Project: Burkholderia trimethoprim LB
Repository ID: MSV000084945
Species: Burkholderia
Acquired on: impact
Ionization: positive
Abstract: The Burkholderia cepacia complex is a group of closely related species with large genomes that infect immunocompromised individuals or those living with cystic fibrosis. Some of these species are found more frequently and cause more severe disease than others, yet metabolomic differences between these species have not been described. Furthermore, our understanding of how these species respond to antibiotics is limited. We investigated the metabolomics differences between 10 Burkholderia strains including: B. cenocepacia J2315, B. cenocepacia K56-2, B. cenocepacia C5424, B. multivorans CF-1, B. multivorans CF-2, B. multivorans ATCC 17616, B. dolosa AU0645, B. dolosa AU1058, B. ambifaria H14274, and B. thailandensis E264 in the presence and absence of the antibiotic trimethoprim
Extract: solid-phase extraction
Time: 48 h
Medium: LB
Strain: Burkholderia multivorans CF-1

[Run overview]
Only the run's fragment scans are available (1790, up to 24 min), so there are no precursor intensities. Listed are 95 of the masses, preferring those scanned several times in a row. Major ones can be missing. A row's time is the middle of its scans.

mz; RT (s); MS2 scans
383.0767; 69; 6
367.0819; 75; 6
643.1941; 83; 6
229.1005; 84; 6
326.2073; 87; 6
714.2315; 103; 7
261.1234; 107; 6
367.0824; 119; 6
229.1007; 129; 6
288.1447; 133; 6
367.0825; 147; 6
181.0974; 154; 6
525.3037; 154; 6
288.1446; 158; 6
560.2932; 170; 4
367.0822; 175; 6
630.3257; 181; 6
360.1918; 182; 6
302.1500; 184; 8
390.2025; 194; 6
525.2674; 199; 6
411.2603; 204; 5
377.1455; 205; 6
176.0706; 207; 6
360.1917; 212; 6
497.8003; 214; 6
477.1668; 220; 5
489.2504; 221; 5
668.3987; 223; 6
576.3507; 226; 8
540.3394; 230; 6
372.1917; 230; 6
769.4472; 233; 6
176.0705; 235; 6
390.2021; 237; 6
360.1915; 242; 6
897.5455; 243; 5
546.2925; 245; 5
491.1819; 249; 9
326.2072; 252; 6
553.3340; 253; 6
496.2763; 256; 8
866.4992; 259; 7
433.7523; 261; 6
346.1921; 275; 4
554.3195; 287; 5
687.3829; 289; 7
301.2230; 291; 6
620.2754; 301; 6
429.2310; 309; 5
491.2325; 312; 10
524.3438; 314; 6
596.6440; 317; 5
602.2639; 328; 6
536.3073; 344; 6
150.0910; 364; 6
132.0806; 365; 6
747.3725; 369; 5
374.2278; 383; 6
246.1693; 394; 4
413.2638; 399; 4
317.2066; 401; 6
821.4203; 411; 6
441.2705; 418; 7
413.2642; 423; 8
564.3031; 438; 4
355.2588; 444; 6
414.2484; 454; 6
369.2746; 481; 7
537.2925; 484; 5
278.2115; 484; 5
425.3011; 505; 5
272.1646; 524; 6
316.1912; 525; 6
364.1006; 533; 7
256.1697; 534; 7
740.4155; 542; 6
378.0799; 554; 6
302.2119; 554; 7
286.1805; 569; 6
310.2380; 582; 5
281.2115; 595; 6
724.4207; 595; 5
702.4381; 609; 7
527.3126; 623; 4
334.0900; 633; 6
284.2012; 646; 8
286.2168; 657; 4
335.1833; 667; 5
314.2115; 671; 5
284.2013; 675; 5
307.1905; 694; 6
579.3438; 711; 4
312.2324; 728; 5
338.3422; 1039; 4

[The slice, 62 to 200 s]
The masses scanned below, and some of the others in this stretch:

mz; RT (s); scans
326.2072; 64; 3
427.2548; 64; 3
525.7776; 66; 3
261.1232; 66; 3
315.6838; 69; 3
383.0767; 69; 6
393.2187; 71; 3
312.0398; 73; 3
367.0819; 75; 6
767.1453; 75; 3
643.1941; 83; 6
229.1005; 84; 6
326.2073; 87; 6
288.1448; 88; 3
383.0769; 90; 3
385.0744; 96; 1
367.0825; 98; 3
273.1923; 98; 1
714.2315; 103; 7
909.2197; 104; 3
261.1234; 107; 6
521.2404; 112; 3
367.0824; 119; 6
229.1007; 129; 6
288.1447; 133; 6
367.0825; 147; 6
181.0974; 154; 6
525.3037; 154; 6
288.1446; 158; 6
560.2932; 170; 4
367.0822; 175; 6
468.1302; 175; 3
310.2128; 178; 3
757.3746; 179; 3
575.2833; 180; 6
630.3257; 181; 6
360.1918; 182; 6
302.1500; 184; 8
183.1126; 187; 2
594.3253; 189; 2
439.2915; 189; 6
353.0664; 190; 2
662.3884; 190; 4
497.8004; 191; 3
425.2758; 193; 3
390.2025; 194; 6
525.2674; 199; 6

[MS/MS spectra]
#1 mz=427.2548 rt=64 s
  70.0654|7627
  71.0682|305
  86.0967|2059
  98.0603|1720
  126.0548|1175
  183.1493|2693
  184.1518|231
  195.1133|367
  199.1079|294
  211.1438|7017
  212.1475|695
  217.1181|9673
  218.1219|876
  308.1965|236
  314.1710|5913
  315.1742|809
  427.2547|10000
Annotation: Ion C20H35N4O6+, likely [M+H]+ of C20H34N4O6; structure open. Likely class: Polypeptides.
Candidates for C20H34N4O6 [M+H]+, with the chance of each:
- CC(C)CC(N)C(=O)N1CCCC1C(=O)N1CCCC1C(=O)NC(C(=O)O)C(C)O (in silico): 12%
- CCC(C)C(N)C(=O)N1CCCC1C(=O)N1CCCC1C(=O)NC(C(=O)O)C(C)O (in silico): 8%
- none of these: 80%
Peaks:
- 70.0654 C4H8N+
- 86.0967 C5H12N+
- 98.0603 C5H8NO+
- 126.0548 C6H8NO2+
- 183.1493 C10H19N2O+
- 211.1438 C11H19N2O2+
- 217.1181 C9H17N2O4+
- 314.1710 C14H24N3O5+
- 427.2547 C20H35N4O6+ (precursor)

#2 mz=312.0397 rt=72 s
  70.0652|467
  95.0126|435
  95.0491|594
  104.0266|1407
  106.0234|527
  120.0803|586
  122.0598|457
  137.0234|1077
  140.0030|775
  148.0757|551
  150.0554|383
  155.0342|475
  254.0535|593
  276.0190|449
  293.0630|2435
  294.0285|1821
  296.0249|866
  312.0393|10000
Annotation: Precursor loses H2O to 294.0285, 2 H2O to 276.0190. Small ions: 155.0342 C7H7O4+, 95.0491 C6H7O+, 95.0126 C5H3O2+, 70.0652 C4H8N+. Commonly read as 70.0652 (proline immonium), though other structures fit. No confident formula. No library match.

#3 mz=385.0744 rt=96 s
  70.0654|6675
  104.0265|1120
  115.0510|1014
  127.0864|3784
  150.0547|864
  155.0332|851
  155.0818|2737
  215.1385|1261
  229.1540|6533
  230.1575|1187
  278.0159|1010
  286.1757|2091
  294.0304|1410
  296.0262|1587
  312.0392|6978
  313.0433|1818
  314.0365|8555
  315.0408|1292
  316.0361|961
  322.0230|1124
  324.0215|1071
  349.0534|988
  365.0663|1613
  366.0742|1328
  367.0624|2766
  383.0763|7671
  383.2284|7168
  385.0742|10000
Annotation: Ion formula probably C14H21Cl2N2O6+. The selected precursor is its M+2 isotope peak.

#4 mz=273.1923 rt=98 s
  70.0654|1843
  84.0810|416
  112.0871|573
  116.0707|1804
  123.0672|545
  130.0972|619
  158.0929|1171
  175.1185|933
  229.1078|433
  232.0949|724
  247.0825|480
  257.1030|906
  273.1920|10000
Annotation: Ion C12H25N4O3+, likely [M+H]+ of C12H24N4O3; structure open. Likely class: Carboxylic acids and derivatives.
Peaks:
- 70.0654 C4H8N+
- 84.0810 C5H10N+
- 112.0871 C5H10N3+
- 116.0707 C5H10NO2+
- 123.0672 C5H7N4+
- 130.0972 C5H12N3O+
- 158.0929 C6H12N3O2+
- 175.1185 C6H15N4O2+ loss of C6H10O
- 273.1920 C12H25N4O3+ (precursor)

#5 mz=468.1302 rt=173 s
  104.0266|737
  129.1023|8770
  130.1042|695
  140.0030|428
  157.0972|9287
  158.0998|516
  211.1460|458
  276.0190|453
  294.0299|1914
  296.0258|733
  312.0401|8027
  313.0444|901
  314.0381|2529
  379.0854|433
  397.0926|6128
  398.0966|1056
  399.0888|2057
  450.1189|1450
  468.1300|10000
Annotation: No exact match. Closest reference: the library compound, CC(N)C(=O)CC(NC1C2C(C(=O)CC(O)C2O)C(=O)OC1(C)C(Cl)Cl)C(N)=O ([M+H]+ 454.1142), shifted by +14.0157 (+CH2). So [M+H]+ of C18H27Cl2N3O7. The link is tentative.
Peaks:
- 104.0266 C4H7ClN+
- 129.1023 C6H13N2O+
- 157.0972 C7H13N2O2+
- 276.0190 C11H12Cl2NO3+
- 294.0299 C11H14Cl2NO4+
- 312.0401 C11H16Cl2NO5+
- 468.1300 C18H28Cl2N3O7+ (precursor)

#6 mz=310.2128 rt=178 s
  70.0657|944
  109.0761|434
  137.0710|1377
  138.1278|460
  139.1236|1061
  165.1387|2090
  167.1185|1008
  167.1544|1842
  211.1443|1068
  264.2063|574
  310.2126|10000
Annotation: The ion is C16H28N3O3+.
Peaks:
- 70.0657 C4H8N+
- 109.0761 C6H9N2+
- 137.0710 C7H9N2O+
- 138.1278 C9H16N+
- 139.1236 C8H15N2+
- 165.1387 C10H17N2+
- 167.1185 C9H15N2O+
- 167.1544 C10H19N2+
- 211.1443 C11H19N2O2+ loss of C5H9NO
- 264.2063 C15H26N3O+ loss of CH2O2
- 310.2126 C16H28N3O3+ (precursor)

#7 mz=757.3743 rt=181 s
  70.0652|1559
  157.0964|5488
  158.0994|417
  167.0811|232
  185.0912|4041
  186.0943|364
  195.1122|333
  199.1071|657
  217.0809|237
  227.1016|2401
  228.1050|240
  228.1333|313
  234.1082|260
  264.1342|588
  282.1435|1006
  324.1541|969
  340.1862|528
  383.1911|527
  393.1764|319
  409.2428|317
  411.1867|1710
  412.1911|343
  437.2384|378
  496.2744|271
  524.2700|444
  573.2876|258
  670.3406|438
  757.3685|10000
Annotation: Ion C32H53N8O13+, likely [M+H]+ of C32H52N8O13; structure open.
Peaks:
- 70.0652 C4H8N+
- 157.0964 C7H13N2O2+
- 167.0811 C8H11N2O2+
- 185.0912 C8H13N2O3+
- 195.1122 C10H15N2O2+
- 199.1071 C9H15N2O3+
- 234.1082 C8H16N3O5+
- 264.1342 C13H18N3O3+
- 340.1862 C16H26N3O5+
- 573.2876 C24H41N6O10+
- 670.3406 C29H48N7O11+ loss of C3H5NO2
- 757.3685 C32H53N8O13+ (precursor)

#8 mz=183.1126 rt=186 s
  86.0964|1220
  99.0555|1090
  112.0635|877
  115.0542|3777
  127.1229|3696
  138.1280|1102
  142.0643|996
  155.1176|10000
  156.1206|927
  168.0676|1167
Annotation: Ion C9H15N2O2+, likely [M+H]+ of C9H14N2O2; structure open.
Candidates for C9H14N2O2 [M+H]+, with the chance of each:
- Cyclo(dehydroala-Leu), C=C1NC(=O)C(CC(C)C)NC1=O: 25%
- Brevibactin B, CC=C1NC(=O)C(C(C)C)NC1=O: 4%
- none of these: 71%
Peaks:
- 86.0964 C5H12N+ loss of C4H3NO2
- 99.0555 C4H7N2O+ loss of C5H8O
- 127.1229 C7H15N2+ loss of C2O2
- 155.1176 C8H15N2O+ loss of CO

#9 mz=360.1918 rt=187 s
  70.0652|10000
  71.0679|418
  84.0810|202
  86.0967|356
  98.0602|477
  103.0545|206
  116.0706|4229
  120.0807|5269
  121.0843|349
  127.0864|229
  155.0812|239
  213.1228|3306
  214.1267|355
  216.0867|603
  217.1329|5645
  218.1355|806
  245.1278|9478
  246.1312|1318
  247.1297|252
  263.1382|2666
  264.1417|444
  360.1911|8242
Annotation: [M+H]+ of C19H25N3O4; probably Phe-Pro-Pro, NC(Cc1ccccc1)C(=O)N1CCCC1C(=O)N1CCCC1C(=O)O or a near isomer. Likely class: Polypeptides.
Peaks:
- 70.0652 C4H8N+
- 98.0602 C5H8NO+
- 116.0706 C5H10NO2+
- 120.0807 C8H10N+
- 213.1228 C10H17N2O3+
- 217.1329 C13H17N2O+
- 245.1278 C14H17N2O2+
- 263.1382 C14H19N2O3+ loss of C5H7NO
- 360.1911 C19H26N3O4+ (precursor)

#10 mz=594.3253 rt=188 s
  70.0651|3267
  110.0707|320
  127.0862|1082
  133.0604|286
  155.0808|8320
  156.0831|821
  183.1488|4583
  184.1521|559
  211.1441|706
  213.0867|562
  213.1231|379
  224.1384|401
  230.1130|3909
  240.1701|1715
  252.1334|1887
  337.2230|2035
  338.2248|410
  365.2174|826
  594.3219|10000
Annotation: [M+H]+ of C27H43N7O8; a weak lead is CCC(C)C(NC(=O)C1CCCN1C(=O)CNC(=O)C1CCCN1)C(=O)N1CCCC1C(=O)NC(CC(N)=O)C(=O)O or something close to it.
Peaks:
- 70.0651 C4H8N+
- 127.0862 C6H11N2O+
- 155.0808 C7H11N2O2+
- 183.1488 C10H19N2O+
- 211.1441 C11H19N2O2+
- 213.0867 C9H13N2O4+
- 213.1231 C10H17N2O3+
- 224.1384 C11H18N3O2+
- 230.1130 C9H16N3O4+
- 240.1701 C12H22N3O2+
- 252.1334 C12H18N3O3+
- 594.3219 C27H44N7O8+ (precursor)

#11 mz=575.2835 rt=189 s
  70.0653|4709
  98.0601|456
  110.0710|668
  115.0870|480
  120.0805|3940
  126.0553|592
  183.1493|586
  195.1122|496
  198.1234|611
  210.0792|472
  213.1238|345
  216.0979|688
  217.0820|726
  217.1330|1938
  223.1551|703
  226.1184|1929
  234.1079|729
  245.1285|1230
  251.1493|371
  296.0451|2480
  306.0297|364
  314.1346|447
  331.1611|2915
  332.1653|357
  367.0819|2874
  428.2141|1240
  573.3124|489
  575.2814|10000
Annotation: [M+H]+ of C27H38N6O8; probably NC(=O)CCC(NC(=O)C1CCCN1C(=O)C1CCCN1C(=O)C(N)Cc1ccccc1)C(=O)NC(CO)C(=O)O or a near isomer. Likely class: Polypeptides.
Peaks:
- 70.0653 C4H8N+
- 98.0601 C5H8NO+
- 110.0710 C5H8N3+
- 115.0870 C5H11N2O+
- 120.0805 C8H10N+
- 126.0553 C6H8NO2+
- 183.1493 C10H19N2O+
- 195.1122 C10H15N2O2+
- 198.1234 C9H16N3O2+
- 210.0792 C13H10N2O+•
- 213.1238 C10H17N2O3+
- 216.0979 C8H14N3O4+
- 217.0820 C8H13N2O5+
- 217.1330 C13H17N2O+
- 223.1551 C11H19N4O+
- 226.1184 C10H16N3O3+
- 234.1079 C8H16N3O5+
- 245.1285 C14H17N2O2+
- 314.1346 C13H20N3O6+
- 331.1611 C13H23N4O6+
- 428.2141 C18H30N5O7+
- 575.2814 C27H39N6O8+ (precursor)

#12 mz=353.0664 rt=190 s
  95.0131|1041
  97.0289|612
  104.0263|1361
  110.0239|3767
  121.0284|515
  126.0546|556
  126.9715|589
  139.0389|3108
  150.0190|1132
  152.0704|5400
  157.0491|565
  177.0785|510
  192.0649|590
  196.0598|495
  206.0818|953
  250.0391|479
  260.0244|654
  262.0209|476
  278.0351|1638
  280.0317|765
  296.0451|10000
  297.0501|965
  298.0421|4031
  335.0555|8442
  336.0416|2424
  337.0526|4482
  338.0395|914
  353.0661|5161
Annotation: Ion formula probably C13H19Cl2N2O5+.
Candidates for C13H18Cl2N2O5 [M+H]+, with the chance of each:
- CC1(C(Cl)Cl)OC(=O)C2=C(O)CC(O)CC2C1NC(=O)CN (in silico): 22%
- none of these: 78%
Peaks:
- 95.0131 C5H3O2+
- 97.0289 C5H5O2+
- 104.0263 C4H7ClN+
- 110.0239 C5H4NO2+
- 121.0284 C7H5O2+
- 126.0546 C6H8NO2+
- 126.9715 C3H5Cl2O+
- 139.0389 C7H7O3+
- 150.0190 C7H4NO3+
- 152.0704 C8H10NO2+
- 157.0491 C7H9O4+
- 177.0785 C7H14ClN2O+
- 192.0649 C10H10NO3+
- 196.0598 C9H10NO4+
- 206.0818 C11H12NO3+
- 250.0391 C10H14Cl2NO2+
- 260.0244 C11H12Cl2NO2+ loss of C2H7NO3
- 278.0351 C11H14Cl2NO3+ loss of C2H5NO2
- 296.0451 C11H16Cl2NO4+ loss of C2H3NO
- 335.0555 C13H17Cl2N2O4+ loss of H2O
- 353.0661 C13H19Cl2N2O5+ (precursor)

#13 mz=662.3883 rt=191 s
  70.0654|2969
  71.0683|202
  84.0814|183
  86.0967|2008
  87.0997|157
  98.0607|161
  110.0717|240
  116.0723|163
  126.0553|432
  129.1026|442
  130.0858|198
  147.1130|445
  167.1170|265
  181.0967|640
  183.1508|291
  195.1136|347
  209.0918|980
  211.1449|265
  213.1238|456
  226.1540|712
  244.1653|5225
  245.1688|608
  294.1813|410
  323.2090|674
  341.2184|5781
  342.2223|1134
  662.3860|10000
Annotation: The ion is C32H52N7O8+. Likely class: Polypeptides.
Peaks:
- 70.0654 C4H8N+
- 86.0967 C5H12N+
- 110.0717 C5H8N3+
- 126.0553 C6H8NO2+
- 129.1026 C6H13N2O+
- 147.1130 C6H15N2O2+
- 167.1170 C9H15N2O+
- 181.0967 C9H13N2O2+
- 195.1136 C10H15N2O2+
- 209.0918 C10H13N2O3+
- 211.1449 C11H19N2O2+
- 213.1238 C10H17N2O3+
- 244.1653 C11H22N3O3+
- 294.1813 C15H24N3O3+
- 662.3860 C32H52N7O8+ (precursor)

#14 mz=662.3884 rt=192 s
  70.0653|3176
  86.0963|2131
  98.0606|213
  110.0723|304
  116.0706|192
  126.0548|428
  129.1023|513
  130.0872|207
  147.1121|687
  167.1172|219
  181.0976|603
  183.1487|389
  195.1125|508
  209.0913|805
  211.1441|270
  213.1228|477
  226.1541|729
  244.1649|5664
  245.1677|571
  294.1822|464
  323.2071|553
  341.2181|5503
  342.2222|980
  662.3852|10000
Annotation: The ion is C32H52N7O8+. Likely class: Polypeptides.
Peaks:
- 70.0653 C4H8N+
- 86.0963 C5H12N+
- 126.0548 C6H8NO2+
- 129.1023 C6H13N2O+
- 147.1121 C6H15N2O2+
- 181.0976 C9H13N2O2+
- 183.1487 C10H19N2O+
- 195.1125 C10H15N2O2+
- 209.0913 C10H13N2O3+
- 211.1441 C11H19N2O2+
- 213.1228 C10H17N2O3+
- 226.1541 C11H20N3O2+
- 244.1649 C11H22N3O3+
- 294.1822 C15H24N3O3+
- 662.3852 C32H52N7O8+ (precursor)

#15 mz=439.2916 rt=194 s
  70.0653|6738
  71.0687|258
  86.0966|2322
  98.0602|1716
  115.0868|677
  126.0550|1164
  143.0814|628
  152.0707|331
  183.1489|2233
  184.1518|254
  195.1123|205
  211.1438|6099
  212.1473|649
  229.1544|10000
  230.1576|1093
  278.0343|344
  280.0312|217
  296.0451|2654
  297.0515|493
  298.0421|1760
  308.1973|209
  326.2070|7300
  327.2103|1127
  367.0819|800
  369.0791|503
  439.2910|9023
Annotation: Ion C22H39N4O5+, likely [M+H]+ of C22H38N4O5; structure open. Likely class: Polypeptides.
Candidates for C22H38N4O5 [M+H]+, with the chance of each:
- CCC(C)C(N)C(=O)N1CCCC1C(=O)N1CCCC1C(=O)NC(C(=O)O)C(C)CC (in silico): 4%
- CC(C)CC(N)C(=O)N1CCCC1C(=O)N1CCCC1C(=O)NC(CC(C)C)C(=O)O: 4%
- CCC(C)C(NC(=O)C1CCCN1C(=O)C1CCCN1C(=O)C(N)CC(C)C)C(=O)O (in silico): 3%
- none of these: 89%
Peaks:
- 70.0653 C4H8N+
- 86.0966 C5H12N+
- 98.0602 C5H8NO+
- 115.0868 C5H11N2O+
- 126.0550 C6H8NO2+
- 143.0814 C6H11N2O2+
- 183.1489 C10H19N2O+
- 211.1438 C11H19N2O2+
- 229.1544 C11H21N2O3+
- 326.2070 C16H28N3O4+
- 439.2910 C22H39N4O5+ (precursor)

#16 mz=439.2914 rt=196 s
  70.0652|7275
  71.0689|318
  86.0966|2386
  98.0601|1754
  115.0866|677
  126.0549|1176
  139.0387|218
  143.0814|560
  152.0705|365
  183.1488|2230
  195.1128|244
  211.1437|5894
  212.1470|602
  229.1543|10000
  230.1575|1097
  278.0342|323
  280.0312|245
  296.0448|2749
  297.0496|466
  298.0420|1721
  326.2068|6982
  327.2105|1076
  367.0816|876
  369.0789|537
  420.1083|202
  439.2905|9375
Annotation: Ion C22H39N4O5+, likely [M+H]+ of C22H38N4O5; structure open. Likely class: Polypeptides.
Candidates for C22H38N4O5 [M+H]+, with the chance of each:
- CCC(C)C(N)C(=O)N1CCCC1C(=O)N1CCCC1C(=O)NC(C(=O)O)C(C)CC (in silico): 4%
- CC(C)CC(N)C(=O)N1CCCC1C(=O)N1CCCC1C(=O)NC(CC(C)C)C(=O)O: 4%
- CCC(C)C(NC(=O)C1CCCN1C(=O)C1CCCN1C(=O)C(N)CC(C)C)C(=O)O (in silico): 3%
- none of these: 89%
Peaks:
- 70.0652 C4H8N+
- 86.0966 C5H12N+
- 98.0601 C5H8NO+
- 115.0866 C5H11N2O+
- 126.0549 C6H8NO2+
- 143.0814 C6H11N2O2+
- 183.1488 C10H19N2O+
- 211.1437 C11H19N2O2+
- 229.1543 C11H21N2O3+
- 326.2068 C16H28N3O4+
- 439.2905 C22H39N4O5+ (precursor)

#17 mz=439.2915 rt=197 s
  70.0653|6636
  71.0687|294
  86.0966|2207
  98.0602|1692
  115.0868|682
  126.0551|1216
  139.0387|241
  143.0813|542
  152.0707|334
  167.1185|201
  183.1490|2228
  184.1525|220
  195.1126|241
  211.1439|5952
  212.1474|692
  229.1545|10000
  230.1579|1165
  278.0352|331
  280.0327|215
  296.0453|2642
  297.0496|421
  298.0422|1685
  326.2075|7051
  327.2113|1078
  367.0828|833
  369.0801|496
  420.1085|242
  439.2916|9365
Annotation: Ion C22H39N4O5+, likely [M+H]+ of C22H38N4O5; structure open. Likely class: Polypeptides.
Candidates for C22H38N4O5 [M+H]+, with the chance of each:
- CCC(C)C(N)C(=O)N1CCCC1C(=O)N1CCCC1C(=O)NC(C(=O)O)C(C)CC (in silico): 4%
- CC(C)CC(N)C(=O)N1CCCC1C(=O)N1CCCC1C(=O)NC(CC(C)C)C(=O)O: 4%
- CCC(C)C(NC(=O)C1CCCN1C(=O)C1CCCN1C(=O)C(N)CC(C)C)C(=O)O (in silico): 3%
- none of these: 89%
Peaks:
- 70.0653 C4H8N+
- 86.0966 C5H12N+
- 98.0602 C5H8NO+
- 115.0868 C5H11N2O+
- 126.0551 C6H8NO2+
- 143.0813 C6H11N2O2+
- 183.1490 C10H19N2O+
- 211.1439 C11H19N2O2+
- 229.1545 C11H21N2O3+
- 326.2075 C16H28N3O4+
- 439.2916 C22H39N4O5+ (precursor)

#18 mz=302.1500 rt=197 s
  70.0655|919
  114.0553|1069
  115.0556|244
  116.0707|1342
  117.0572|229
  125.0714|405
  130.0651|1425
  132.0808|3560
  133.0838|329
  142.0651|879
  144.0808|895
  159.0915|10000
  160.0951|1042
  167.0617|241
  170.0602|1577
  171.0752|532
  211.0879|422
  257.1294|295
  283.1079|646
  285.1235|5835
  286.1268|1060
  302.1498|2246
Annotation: [M+H]+ of C16H19N3O3. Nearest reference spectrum trp-pro, c1(CC(N)C(=O)N2CCCC2C(=O)O)c[nH]c2ccccc12; the fit is partial, so an isomer is as likely. Compound class: Organic acids and derivatives > Carboxylic acids and derivatives.
Peaks:
- 132.0808 C9H10N+
- 144.0808 C10H10N+
- 159.0915 C10H11N2+
- 170.0602 C11H8NO+
- 257.1294 C15H17N2O2+ loss of CH3NO
- 285.1235 C16H17N2O3+ loss of NH3
- 302.1498 C16H20N3O3+ (precursor)

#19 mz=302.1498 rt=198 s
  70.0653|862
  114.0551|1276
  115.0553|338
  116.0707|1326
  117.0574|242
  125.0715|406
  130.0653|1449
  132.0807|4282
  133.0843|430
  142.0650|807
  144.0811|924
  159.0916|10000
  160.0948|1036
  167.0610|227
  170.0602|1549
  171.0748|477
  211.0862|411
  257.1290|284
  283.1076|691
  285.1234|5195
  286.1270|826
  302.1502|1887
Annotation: C16H19N3O3, [M+H]+: trp-pro or an isomer (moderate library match). NC(Cc1c[nH]c2ccccc12)C(=O)N1CCCC1C(=O)O. Compound class: Organic acids and derivatives > Carboxylic acids and derivatives.
Peaks:
- 132.0807 C9H10N+
- 144.0811 C10H10N+
- 159.0916 C10H11N2+
- 170.0602 C11H8NO+
- 257.1290 C15H17N2O2+ loss of CH3NO
- 285.1234 C16H17N2O3+ loss of NH3
- 302.1502 C16H20N3O3+ (precursor)

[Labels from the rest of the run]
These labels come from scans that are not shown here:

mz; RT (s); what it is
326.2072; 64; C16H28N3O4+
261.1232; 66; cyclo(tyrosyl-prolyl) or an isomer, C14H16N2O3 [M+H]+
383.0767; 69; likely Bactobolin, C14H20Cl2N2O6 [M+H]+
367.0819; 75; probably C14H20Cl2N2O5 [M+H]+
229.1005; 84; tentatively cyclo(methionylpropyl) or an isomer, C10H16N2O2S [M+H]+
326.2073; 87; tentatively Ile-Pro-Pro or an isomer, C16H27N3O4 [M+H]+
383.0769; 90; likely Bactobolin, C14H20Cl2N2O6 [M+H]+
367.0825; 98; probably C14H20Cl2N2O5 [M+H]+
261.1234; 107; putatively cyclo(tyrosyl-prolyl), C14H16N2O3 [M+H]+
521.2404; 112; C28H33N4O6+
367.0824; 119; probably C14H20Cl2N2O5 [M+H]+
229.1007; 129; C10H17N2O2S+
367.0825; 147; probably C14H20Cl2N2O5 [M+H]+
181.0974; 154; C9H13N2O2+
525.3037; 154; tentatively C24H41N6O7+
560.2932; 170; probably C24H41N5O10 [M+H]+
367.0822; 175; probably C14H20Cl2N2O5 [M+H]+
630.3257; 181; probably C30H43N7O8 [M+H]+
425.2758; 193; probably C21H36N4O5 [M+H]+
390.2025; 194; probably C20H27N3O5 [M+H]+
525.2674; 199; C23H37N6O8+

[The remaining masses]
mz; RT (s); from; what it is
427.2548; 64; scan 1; probably C20H34N4O6 [M+H]+
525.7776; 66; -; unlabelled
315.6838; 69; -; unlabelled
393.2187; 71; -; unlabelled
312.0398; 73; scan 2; unlabelled
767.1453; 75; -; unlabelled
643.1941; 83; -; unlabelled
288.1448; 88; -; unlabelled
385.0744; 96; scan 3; perhaps an isotope peak of C14H21Cl2N2O6+
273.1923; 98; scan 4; probably C12H24N4O3 [M+H]+
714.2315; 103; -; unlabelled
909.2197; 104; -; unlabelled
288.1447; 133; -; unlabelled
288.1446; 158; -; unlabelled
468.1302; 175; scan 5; probably C18H27Cl2N3O7 [M+H]+
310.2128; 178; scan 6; C16H28N3O3+
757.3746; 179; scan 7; probably C32H52N8O13 [M+H]+
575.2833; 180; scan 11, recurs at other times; likely NC(=O)CCC(NC(=O)C1CCCN1C(=O)C1CCCN1C(=O)C(N)Cc1ccccc1)C(=O)NC(CO)C(=O)O or an isomer, C27H38N6O8 [M+H]+ (perhaps background, or a peak's tail)
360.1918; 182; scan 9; likely Phe-Pro-Pro or an isomer, C19H25N3O4 [M+H]+
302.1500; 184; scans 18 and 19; tentatively trp-pro or an isomer, C16H19N3O3 [M+H]+
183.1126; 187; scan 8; probably C9H14N2O2 [M+H]+
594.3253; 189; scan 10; tentatively CCC(C)C(NC(=O)C1CCCN1C(=O)CNC(=O)C1CCCN1)C(=O)N1CCCC1C(=O)NC(CC(N)=O)C(=O)O or an isomer, C27H43N7O8 [M+H]+
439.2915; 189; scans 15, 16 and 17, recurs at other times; probably C22H38N4O5 [M+H]+ (perhaps background, or a peak's tail)
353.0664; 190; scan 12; tentatively C13H19Cl2N2O5+
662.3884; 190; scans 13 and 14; C32H52N7O8+
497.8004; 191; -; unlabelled